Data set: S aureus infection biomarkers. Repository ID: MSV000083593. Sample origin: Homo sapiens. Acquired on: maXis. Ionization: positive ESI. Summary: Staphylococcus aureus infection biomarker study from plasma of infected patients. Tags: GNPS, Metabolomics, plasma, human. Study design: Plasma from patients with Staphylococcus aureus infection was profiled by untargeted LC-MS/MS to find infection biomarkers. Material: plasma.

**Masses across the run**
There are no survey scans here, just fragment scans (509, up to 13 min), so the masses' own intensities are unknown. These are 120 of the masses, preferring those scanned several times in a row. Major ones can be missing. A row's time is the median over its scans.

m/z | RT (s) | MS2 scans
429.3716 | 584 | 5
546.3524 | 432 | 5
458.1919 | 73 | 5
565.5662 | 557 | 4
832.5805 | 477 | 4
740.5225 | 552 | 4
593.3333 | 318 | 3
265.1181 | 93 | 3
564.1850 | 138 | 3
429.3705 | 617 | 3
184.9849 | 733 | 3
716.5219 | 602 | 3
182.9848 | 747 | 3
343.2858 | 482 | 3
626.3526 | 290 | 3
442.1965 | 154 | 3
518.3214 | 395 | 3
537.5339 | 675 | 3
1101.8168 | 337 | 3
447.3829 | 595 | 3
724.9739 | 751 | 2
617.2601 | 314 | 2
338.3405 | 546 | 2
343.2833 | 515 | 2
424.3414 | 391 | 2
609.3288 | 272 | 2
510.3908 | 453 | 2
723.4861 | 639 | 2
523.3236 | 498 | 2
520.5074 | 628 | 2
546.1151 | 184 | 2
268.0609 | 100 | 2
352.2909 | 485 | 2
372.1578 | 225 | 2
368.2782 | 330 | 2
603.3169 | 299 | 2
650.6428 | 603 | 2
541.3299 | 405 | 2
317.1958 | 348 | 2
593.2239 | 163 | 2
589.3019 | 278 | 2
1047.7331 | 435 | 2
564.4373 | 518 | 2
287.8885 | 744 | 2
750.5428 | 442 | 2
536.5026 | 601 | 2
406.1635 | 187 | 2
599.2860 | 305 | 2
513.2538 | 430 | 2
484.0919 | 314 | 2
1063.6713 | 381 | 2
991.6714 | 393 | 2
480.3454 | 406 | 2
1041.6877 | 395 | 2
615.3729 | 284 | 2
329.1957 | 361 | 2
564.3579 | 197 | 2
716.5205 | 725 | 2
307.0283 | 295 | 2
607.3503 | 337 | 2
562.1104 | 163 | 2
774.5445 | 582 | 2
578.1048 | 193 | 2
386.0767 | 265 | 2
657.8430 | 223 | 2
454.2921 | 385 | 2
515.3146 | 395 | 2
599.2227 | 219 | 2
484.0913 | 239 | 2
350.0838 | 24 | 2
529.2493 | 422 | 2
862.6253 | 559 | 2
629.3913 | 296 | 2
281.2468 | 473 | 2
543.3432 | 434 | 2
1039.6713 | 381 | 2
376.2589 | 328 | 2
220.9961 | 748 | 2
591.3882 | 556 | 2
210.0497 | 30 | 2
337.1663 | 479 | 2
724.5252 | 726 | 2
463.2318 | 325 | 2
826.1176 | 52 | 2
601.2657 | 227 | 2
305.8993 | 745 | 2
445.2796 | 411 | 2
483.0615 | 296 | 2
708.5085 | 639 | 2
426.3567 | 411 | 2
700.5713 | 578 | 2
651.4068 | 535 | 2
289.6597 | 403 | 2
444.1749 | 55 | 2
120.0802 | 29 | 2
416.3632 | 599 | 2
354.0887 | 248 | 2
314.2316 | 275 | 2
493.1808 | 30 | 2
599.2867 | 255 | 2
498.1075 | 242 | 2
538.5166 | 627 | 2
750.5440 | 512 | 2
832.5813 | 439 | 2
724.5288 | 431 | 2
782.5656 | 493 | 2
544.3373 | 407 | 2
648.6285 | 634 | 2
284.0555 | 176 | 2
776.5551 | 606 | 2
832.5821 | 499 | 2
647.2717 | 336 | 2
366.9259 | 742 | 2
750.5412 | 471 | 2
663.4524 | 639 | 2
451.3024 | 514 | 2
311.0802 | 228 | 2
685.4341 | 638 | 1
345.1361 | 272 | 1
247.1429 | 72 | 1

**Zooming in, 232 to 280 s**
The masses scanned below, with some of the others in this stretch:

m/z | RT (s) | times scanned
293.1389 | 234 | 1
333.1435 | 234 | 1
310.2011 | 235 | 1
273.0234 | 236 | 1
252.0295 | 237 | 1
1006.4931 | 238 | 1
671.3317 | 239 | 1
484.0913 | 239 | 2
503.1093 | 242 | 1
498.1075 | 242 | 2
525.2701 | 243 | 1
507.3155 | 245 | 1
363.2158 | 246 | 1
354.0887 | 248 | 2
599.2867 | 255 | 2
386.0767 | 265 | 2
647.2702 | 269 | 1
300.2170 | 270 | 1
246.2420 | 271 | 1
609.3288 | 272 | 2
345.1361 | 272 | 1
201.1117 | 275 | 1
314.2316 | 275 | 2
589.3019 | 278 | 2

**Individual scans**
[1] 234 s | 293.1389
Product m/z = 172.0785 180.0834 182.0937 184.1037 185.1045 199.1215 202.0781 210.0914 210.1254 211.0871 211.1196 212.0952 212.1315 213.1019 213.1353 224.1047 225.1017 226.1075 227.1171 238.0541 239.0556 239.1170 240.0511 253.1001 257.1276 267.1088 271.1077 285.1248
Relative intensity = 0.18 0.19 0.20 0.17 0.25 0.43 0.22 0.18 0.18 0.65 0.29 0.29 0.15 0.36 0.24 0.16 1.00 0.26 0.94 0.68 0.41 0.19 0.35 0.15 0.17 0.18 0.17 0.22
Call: Likely calcium adduct ion: CaC10H25N2O5+.

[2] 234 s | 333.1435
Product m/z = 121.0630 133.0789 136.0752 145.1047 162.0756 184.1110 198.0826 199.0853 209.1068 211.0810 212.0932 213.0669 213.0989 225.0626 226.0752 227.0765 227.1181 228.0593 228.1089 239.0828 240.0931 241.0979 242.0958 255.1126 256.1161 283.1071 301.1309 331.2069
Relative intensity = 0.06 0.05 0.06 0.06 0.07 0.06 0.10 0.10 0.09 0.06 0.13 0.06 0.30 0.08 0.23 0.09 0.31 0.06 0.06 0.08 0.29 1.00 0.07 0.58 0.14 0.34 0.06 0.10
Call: C17H21N2O5+; most likely C17H20N2O5 as [M+H]+. No structure assigned.
Peaks:
- 136.0752: C8H10NO+
- 162.0756: C6H12NO4+
- 184.1110: C13H14N+
- 199.0853: C12H11N2O+
- 209.1068: C14H13N2+
- 212.0932: C13H12N2O+•
- 213.0989: C10H15NO4+•
- 227.1181: C14H15N2O+
- 255.1126: C15H15N2O2+ (loss of C2H6O3)
- 283.1071: C16H15N2O3+

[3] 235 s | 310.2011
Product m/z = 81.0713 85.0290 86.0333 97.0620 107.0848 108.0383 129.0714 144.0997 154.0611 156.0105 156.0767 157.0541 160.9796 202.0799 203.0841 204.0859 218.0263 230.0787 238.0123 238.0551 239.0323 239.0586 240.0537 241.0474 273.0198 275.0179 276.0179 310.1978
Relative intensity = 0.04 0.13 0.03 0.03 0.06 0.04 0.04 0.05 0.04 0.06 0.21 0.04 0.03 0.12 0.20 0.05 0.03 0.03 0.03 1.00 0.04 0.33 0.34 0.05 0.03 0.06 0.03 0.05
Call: Ion formula C17H28NO4+; adduct and structure open. This scan alone may not settle the call. Some main peaks are unassigned, so the spectrum may be mixed.

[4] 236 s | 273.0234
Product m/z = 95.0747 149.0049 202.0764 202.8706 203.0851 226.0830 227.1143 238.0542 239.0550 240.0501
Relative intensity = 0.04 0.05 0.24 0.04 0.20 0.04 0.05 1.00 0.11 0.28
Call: Formula candidates: C16H11Cl2+, score 0.08.

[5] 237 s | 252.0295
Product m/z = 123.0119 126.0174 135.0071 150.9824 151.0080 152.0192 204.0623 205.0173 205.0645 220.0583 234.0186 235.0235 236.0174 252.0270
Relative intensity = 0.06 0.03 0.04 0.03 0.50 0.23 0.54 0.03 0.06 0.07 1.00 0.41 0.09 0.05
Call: Precursor loses H2O to 234.0186. Formula candidates: C9H11NNaO4S+, score 0.18.

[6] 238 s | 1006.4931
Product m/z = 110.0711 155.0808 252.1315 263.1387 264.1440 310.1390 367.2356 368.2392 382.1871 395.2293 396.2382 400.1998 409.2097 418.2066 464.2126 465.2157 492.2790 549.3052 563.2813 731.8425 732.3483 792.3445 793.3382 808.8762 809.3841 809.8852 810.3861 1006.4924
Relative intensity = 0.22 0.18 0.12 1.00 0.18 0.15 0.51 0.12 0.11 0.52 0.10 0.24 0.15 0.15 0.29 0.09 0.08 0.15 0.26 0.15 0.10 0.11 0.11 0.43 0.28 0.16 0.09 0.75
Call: Unknown.

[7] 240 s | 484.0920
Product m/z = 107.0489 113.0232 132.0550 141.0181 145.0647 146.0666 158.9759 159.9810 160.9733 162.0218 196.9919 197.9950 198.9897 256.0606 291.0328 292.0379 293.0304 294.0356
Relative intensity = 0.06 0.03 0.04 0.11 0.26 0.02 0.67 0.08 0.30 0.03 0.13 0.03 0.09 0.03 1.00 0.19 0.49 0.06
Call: Fragments with one fitting formula: 141.0181 C6H5O4+, 107.0489 C7H7O+.

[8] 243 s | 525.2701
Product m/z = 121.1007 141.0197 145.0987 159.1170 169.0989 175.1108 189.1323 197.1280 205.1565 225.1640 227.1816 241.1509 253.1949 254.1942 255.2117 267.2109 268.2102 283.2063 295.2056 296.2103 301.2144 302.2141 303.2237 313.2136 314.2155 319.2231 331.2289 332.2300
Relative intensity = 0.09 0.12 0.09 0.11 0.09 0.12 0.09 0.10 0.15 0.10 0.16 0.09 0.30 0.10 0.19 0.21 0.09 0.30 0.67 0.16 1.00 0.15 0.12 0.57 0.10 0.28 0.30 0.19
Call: Tentative composition C27H41O10+. This scan alone may not settle the call.
Candidates, with the chance of each:
- CC12CC(=O)C3C(CCC4CC(OC5OC(C(=O)O)C(O)C(O)C5O)CCC43C)C1CCC2C(=O)CO as [M+H]+: 11%
- Cortolone-3-glucuronide, CC12CC(OC3OC(C(=O)O)C(O)C(O)C3O)CCC1CCC1C2C(=O)CC2(C)C1CCC2(O)C(O)CO as [M+H-H2O]+: 7%
- CC12CC(=O)C3C(CCC4CC(O)CCC43C)C1CCC2C(=O)COC1OC(C(=O)O)C(O)C(O)C1O as [M+H]+: 6%
- something else: 76%
Peaks:
- 121.1007: C9H13+
- 159.1170: C12H15+
- 175.1108: C12H15O+
- 225.1640: C17H21+
- 253.1949: C19H25+
- 267.2109: C20H27+
- 295.2056: C21H27O+
- 301.2144: C20H29O2+
- 313.2136: C21H29O2+

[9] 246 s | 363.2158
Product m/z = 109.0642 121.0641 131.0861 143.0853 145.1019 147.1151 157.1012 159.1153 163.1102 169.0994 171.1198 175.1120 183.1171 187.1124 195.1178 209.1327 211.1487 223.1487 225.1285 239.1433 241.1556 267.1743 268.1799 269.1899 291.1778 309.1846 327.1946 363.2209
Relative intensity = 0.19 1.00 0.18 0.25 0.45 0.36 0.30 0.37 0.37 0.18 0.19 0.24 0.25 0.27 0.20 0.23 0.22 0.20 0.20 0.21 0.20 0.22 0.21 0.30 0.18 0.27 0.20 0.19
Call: Ion formula C21H31O5+; adduct and structure open. This scan alone may not settle the call.

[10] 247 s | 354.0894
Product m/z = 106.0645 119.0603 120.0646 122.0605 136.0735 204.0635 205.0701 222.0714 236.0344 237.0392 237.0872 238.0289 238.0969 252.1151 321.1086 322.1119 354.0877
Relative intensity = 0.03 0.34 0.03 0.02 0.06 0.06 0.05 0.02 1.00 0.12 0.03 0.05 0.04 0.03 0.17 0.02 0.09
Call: [M+H]+ of C16H14F3N3OS, probably Cc1c(OCC(F)(F)F)ccnc1CSc1nc2ccccc2[nH]1.
Candidates for C16H14F3N3OS [M+H]+, with the chance of each:
- Cc1c(OCC(F)(F)F)ccnc1CSc1nc2ccccc2[nH]1: 82%
- something else: 18%
Peaks:
- 321.1086: C16H14F3N3O+•
- 354.0877: C16H15F3N3OS+ (precursor)

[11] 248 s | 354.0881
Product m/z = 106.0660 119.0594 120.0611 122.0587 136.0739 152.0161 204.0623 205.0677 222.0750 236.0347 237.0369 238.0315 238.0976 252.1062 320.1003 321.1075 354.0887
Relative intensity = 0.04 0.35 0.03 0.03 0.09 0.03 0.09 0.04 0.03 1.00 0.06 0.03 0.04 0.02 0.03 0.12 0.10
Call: [M+H]+ of C16H14F3N3OS, probably Cc1c(OCC(F)(F)F)ccnc1CSc1nc2ccccc2[nH]1. Likely class: Benzimidazoles.
Candidates for C16H14F3N3OS [M+H]+, with the chance of each:
- Cc1c(OCC(F)(F)F)ccnc1CSc1nc2ccccc2[nH]1: 82%
- something else: 18%
Peaks:
- 106.0660: C4H9FNO+
- 119.0594: C7H7N2+
- 236.0347: C9H9F3NOS+
- 238.0976: C14H12N3O+
- 321.1075: C16H14F3N3O+•
- 354.0887: C16H15F3N3OS+ (precursor)

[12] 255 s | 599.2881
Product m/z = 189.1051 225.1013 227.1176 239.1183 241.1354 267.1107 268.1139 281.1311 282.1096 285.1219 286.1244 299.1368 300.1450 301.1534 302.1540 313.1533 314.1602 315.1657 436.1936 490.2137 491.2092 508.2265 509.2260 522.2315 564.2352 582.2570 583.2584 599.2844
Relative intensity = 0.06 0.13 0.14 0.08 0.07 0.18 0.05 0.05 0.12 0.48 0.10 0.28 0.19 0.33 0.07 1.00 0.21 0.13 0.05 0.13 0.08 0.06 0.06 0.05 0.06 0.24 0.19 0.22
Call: [M+H]+ of C34H38N4O6; a weak lead is C=CC1=C(C)C(=Cc2[nH]c(Cc3[nH]c(C=C4NC(=O)C(C)=C4C=C)c(C)c3CCC(=O)O)c(CCC(=O)OC)c2C)NC1=O or something close to it.
Candidates for C34H38N4O6 [M+H]+, with the chance of each:
- C=CC1=C(C)C(=Cc2[nH]c(Cc3[nH]c(C=C4NC(=O)C(C)=C4C=C)c(C)c3CCC(=O)O)c(CCC(=O)OC)c2C)NC1=O: 6%
- C=CC1=C(C)C(=O)NC1=Cc1[nH]c(Cc2[nH]c(C=C3NC(=O)C(C)=C3C=C)c(C)c2CCC(=O)OC)c(CCC(=O)O)c1C: 4%
- something else: 90%
Peaks:
- 225.1013: C14H13N2O+
- 227.1176: C14H15N2O+
- 239.1183: C15H15N2O+
- 267.1107: C16H15N2O2+
- 281.1311: C22H17+
- 285.1219: C16H17N2O3+
- 299.1368: C17H19N2O3+
- 300.1450: C17H20N2O3+•
- 301.1534: C17H21N2O3+
- 313.1533: C18H21N2O3+
- 314.1602: C15H24NO6+
- 315.1657: C13H23N4O5+
- 582.2570: C34H36N3O6+ (loss of NH3)
- 599.2844: C34H39N4O6+ (precursor)

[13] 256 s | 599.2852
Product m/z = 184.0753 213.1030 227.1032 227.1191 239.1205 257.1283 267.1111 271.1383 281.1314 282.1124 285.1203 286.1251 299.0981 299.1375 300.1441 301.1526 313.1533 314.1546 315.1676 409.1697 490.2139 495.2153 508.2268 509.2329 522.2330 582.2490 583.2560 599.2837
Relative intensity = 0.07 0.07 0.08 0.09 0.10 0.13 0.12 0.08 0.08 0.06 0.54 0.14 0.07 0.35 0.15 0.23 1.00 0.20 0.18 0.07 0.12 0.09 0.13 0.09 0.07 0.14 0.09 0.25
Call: [M+H]+ of C34H38N4O6; a weak lead is C=CC1=C(C)C(=Cc2[nH]c(Cc3[nH]c(C=C4NC(=O)C(C)=C4C=C)c(C)c3CCC(=O)O)c(CCC(=O)OC)c2C)NC1=O or something close to it. Likely class: Tetrapyrroles and derivatives.
Candidates for C34H38N4O6 [M+H]+, with the chance of each:
- C=CC1=C(C)C(=Cc2[nH]c(Cc3[nH]c(C=C4NC(=O)C(C)=C4C=C)c(C)c3CCC(=O)O)c(CCC(=O)OC)c2C)NC1=O: 6%
- C=CC1=C(C)C(=O)NC1=Cc1[nH]c(Cc2[nH]c(C=C3NC(=O)C(C)=C3C=C)c(C)c2CCC(=O)OC)c(CCC(=O)O)c1C: 4%
- something else: 90%
Peaks:
- 184.0753: C12H10NO+
- 257.1283: C15H17N2O2+
- 267.1111: C16H15N2O2+
- 271.1383: C11H19N4O4+
- 281.1314: C22H17+
- 282.1124: C17H16NO3+
- 285.1203: C13H19NO6+•
- 299.0981: C11H15N4O6+
- 299.1375: C17H19N2O3+
- 300.1441: C14H22NO6+
- 301.1526: C17H21N2O3+
- 313.1533: C18H21N2O3+
- 315.1676: C15H25NO6+•
- 508.2268: C34H28N4O+•
- 583.2560: C33H35N4O6+ (loss of CH4)
- 599.2837: C34H39N4O6+ (precursor)

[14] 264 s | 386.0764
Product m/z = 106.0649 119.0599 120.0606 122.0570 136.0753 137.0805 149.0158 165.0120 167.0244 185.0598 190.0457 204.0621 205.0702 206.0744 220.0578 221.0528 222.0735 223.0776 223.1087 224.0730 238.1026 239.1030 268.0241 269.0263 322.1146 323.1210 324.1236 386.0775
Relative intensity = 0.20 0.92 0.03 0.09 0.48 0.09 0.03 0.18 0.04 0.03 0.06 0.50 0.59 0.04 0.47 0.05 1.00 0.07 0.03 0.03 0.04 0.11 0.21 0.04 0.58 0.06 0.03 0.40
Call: [M+H]+ of C16H14F3N3O3S, probably Cc1c(OCC(F)(F)F)ccnc1CS(=O)(=O)c1nc2ccccc2[nH]1.
Candidates for C16H14F3N3O3S [M+H]+, with the chance of each:
- Cc1c(OCC(F)(F)F)ccnc1CS(=O)(=O)c1nc2ccccc2[nH]1: 85%
- Cc1c(OCC(F)(F)F)cc[n+]([O-])c1CS(=O)c1nc2ccccc2[nH]1: 6%
- something else: 9%
Peaks:
- 106.0649: C7H8N+
- 119.0599: C7H7N2+
- 136.0753: C8H10NO+
- 239.1030: C14H14F3+
- 322.1146: C16H15F3N3O+ (loss of O2S)
- 386.0775: C16H15F3N3O3S+ (precursor)

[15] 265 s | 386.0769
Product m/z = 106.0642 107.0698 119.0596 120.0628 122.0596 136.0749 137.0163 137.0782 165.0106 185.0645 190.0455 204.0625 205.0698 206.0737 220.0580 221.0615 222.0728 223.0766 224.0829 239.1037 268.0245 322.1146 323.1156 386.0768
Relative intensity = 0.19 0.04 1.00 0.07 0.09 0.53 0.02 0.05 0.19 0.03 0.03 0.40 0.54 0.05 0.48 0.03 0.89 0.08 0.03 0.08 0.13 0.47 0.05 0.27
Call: [M+H]+ of C16H14F3N3O3S, probably Cc1c(OCC(F)(F)F)ccnc1CS(=O)(=O)c1nc2ccccc2[nH]1.
Candidates for C16H14F3N3O3S [M+H]+, with the chance of each:
- Cc1c(OCC(F)(F)F)ccnc1CS(=O)(=O)c1nc2ccccc2[nH]1: 85%
- Cc1c(OCC(F)(F)F)cc[n+]([O-])c1CS(=O)c1nc2ccccc2[nH]1: 6%
- something else: 9%
Peaks:
- 106.0642: C7H8N+
- 119.0596: C7H7N2+
- 122.0596: C7H8NO+
- 136.0749: C8H10NO+
- 204.0625: C9H9F3NO+
- 239.1037: C14H14F3+
- 268.0245: C9H9F3NO3S+
- 322.1146: C16H15F3N3O+ (loss of O2S)
- 386.0768: C16H15F3N3O3S+ (precursor)

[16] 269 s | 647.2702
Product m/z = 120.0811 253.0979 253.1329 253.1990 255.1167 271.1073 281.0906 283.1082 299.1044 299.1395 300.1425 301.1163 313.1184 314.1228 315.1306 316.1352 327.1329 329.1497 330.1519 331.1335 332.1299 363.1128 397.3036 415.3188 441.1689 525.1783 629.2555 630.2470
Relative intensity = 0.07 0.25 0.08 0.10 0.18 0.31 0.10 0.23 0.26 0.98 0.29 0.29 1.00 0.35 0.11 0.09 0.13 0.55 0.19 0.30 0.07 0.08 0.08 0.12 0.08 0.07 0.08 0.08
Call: Fragments with one fitting formula: 120.0811 C8H10N+.

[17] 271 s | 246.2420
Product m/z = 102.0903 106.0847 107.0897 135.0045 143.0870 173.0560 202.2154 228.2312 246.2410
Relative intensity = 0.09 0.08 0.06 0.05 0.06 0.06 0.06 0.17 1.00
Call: Ion formula C14H32NO2+; adduct and structure open. This scan alone may not settle the call.
Peaks:
- 202.2154: C12H28NO+ (loss of C2H4O)
- 228.2312: C14H30NO+ (loss of H2O)
- 246.2410: C14H32NO2+ (precursor)

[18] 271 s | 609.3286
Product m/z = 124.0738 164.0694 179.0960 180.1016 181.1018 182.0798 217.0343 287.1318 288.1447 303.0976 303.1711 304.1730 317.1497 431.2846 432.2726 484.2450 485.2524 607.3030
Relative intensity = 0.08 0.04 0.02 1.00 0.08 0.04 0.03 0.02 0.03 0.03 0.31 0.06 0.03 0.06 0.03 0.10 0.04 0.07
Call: C33H45N4O7+; most likely C33H44N4O7 as [M+H]+. No structure assigned.
Peaks:
- 180.1016: C10H14NO2+
- 182.0798: C9H12NO3+
- 303.1711: C20H21N3+•
- 485.2524: C28H37O7+

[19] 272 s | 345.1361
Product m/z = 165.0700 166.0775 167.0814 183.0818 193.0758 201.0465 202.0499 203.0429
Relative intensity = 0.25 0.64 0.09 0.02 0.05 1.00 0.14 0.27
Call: [M+H]+ of C19H21ClN2O2, probably De(carboxymethoxy) cetirizine acetic acid, O=C(O)CN1CCN(C(c2ccccc2)c2ccc(Cl)cc2)CC1.
Candidates for C19H21ClN2O2 [M+H]+, with the chance of each:
- De(carboxymethoxy) cetirizine acetic acid, O=C(O)CN1CCN(C(c2ccccc2)c2ccc(Cl)cc2)CC1: 78%
- something else: 22%
Peaks:
- 165.0700: C13H9+
- 166.0775: C13H10+•
- 193.0758: C13H9N2+
- 201.0465: C13H10Cl+

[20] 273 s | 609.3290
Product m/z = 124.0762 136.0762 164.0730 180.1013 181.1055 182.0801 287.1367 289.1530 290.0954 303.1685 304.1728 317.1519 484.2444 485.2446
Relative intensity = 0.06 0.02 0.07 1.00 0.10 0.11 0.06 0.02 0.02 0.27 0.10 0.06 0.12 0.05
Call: C33H45N4O7+; most likely C33H44N4O7 as [M+H]+. No structure assigned.
Peaks:
- 124.0762: C7H10NO+
- 180.1013: C10H14NO2+
- 182.0801: C9H12NO3+
- 287.1367: C16H19N2O3+
- 303.1685: C17H23N2O3+
- 317.1519: C22H21O2+

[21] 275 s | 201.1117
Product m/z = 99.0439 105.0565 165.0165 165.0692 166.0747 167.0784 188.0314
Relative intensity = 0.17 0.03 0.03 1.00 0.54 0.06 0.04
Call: Precursor loses H2O + NH3 to 166.0747. Fragments with one fitting formula: 99.0439 C5H7O2+.

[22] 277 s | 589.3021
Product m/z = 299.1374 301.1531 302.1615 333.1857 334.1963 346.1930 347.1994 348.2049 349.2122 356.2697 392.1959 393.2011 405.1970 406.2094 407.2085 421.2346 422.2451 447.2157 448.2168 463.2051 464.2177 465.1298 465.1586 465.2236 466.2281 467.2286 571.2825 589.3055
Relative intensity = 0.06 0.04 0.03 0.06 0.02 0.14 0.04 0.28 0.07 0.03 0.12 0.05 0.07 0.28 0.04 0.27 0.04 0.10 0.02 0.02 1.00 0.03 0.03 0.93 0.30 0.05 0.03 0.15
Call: C33H41N4O6+; most likely C33H40N4O6 as [M+H]+. No structure assigned. Likely class: Tetrapyrroles and derivatives.
Candidates for C33H40N4O6 [M+H]+, with the chance of each:
- CC=C1C(=CC2=NC(=Cc3[nH]c(CC4NC(=O)C(CC)=C4C)c(C)c3CCC(=O)O)C(CCC(=O)O)=C2C)NC(=O)C1C (in silico): 13%
- something else: 87%
Peaks:
- 299.1374: C17H19N2O3+
- 346.1930: C24H26O2+•
- 348.2049: C22H26N3O+
- 349.2122: C19H29N2O4+
- 392.1959: C23H26N3O3+
- 406.2094: C24H28N3O3+
- 447.2157: C28H31O5+
- 464.2177: C26H30N3O5+
- 589.3055: C33H41N4O6+ (precursor)

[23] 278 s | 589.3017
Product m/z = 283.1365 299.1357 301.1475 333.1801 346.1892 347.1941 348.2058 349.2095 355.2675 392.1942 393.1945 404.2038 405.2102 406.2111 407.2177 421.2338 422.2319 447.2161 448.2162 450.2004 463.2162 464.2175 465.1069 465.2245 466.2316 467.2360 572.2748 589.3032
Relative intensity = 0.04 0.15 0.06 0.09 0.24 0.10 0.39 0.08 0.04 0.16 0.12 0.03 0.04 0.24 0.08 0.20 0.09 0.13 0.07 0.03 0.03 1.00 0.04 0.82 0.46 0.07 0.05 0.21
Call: C33H41N4O6+; most likely C33H40N4O6 as [M+H]+. No structure assigned. Likely class: Tetrapyrroles and derivatives.
Candidates for C33H40N4O6 [M+H]+, with the chance of each:
- CC=C1C(=CC2=NC(=Cc3[nH]c(CC4NC(=O)C(CC)=C4C)c(C)c3CCC(=O)O)C(CCC(=O)O)=C2C)NC(=O)C1C (in silico): 13%
- something else: 87%
Peaks:
- 299.1357: C14H21NO6+•
- 333.1801: C18H25N2O4+
- 346.1892: C22H24N3O+
- 348.2058: C22H26N3O+
- 392.1942: C23H26N3O3+
- 393.1945: C27H25N2O+
- 406.2111: C24H28N3O3+
- 407.2177: C21H31N2O6+
- 422.2319: C26H32NO4+
- 447.2161: C28H31O5+
- 464.2175: C26H30N3O5+
- 465.2245: C28H33O6+
- 466.2316: C26H32N3O5+
- 572.2748: C33H38N3O6+ (loss of NH3)
- 589.3032: C33H41N4O6+ (precursor)

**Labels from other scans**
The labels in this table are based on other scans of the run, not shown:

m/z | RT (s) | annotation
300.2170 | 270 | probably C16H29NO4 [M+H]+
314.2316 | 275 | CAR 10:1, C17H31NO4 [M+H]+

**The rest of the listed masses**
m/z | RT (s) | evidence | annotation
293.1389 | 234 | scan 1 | probably a calcium adduct ion
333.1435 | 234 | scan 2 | probably C17H20N2O5 [M+H]+
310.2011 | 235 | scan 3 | probably C17H28NO4+ (the spectrum may be mixed)
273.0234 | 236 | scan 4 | unlabelled
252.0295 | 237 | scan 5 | unlabelled
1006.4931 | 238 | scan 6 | unlabelled
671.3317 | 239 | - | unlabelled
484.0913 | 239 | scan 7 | unlabelled
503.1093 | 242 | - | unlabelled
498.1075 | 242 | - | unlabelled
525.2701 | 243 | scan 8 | tentatively C27H41O10+
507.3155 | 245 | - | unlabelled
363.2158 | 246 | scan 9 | probably C21H31O5+
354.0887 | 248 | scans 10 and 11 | likely Cc1c(OCC(F)(F)F)ccnc1CSc1nc2ccccc2[nH]1, C16H14F3N3OS [M+H]+
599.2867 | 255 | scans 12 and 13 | tentatively C=CC1=C(C)C(=Cc2[nH]c(Cc3[nH]c(C=C4NC(=O)C(C)=C4C=C)c(C)c3CCC(=O)O)c(CCC(=O)OC)c2C)NC1=O or an isomer, C34H38N4O6 [M+H]+
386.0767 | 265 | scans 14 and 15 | likely Cc1c(OCC(F)(F)F)ccnc1CS(=O)(=O)c1nc2ccccc2[nH]1, C16H14F3N3O3S [M+H]+
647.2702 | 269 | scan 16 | unlabelled
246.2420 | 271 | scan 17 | probably C14H32NO2+
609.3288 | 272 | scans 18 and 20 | probably C33H44N4O7 [M+H]+
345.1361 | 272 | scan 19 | likely De(carboxymethoxy) cetirizine acetic acid, C19H21ClN2O2 [M+H]+
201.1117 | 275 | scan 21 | unlabelled
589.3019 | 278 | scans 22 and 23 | probably C33H40N4O6 [M+H]+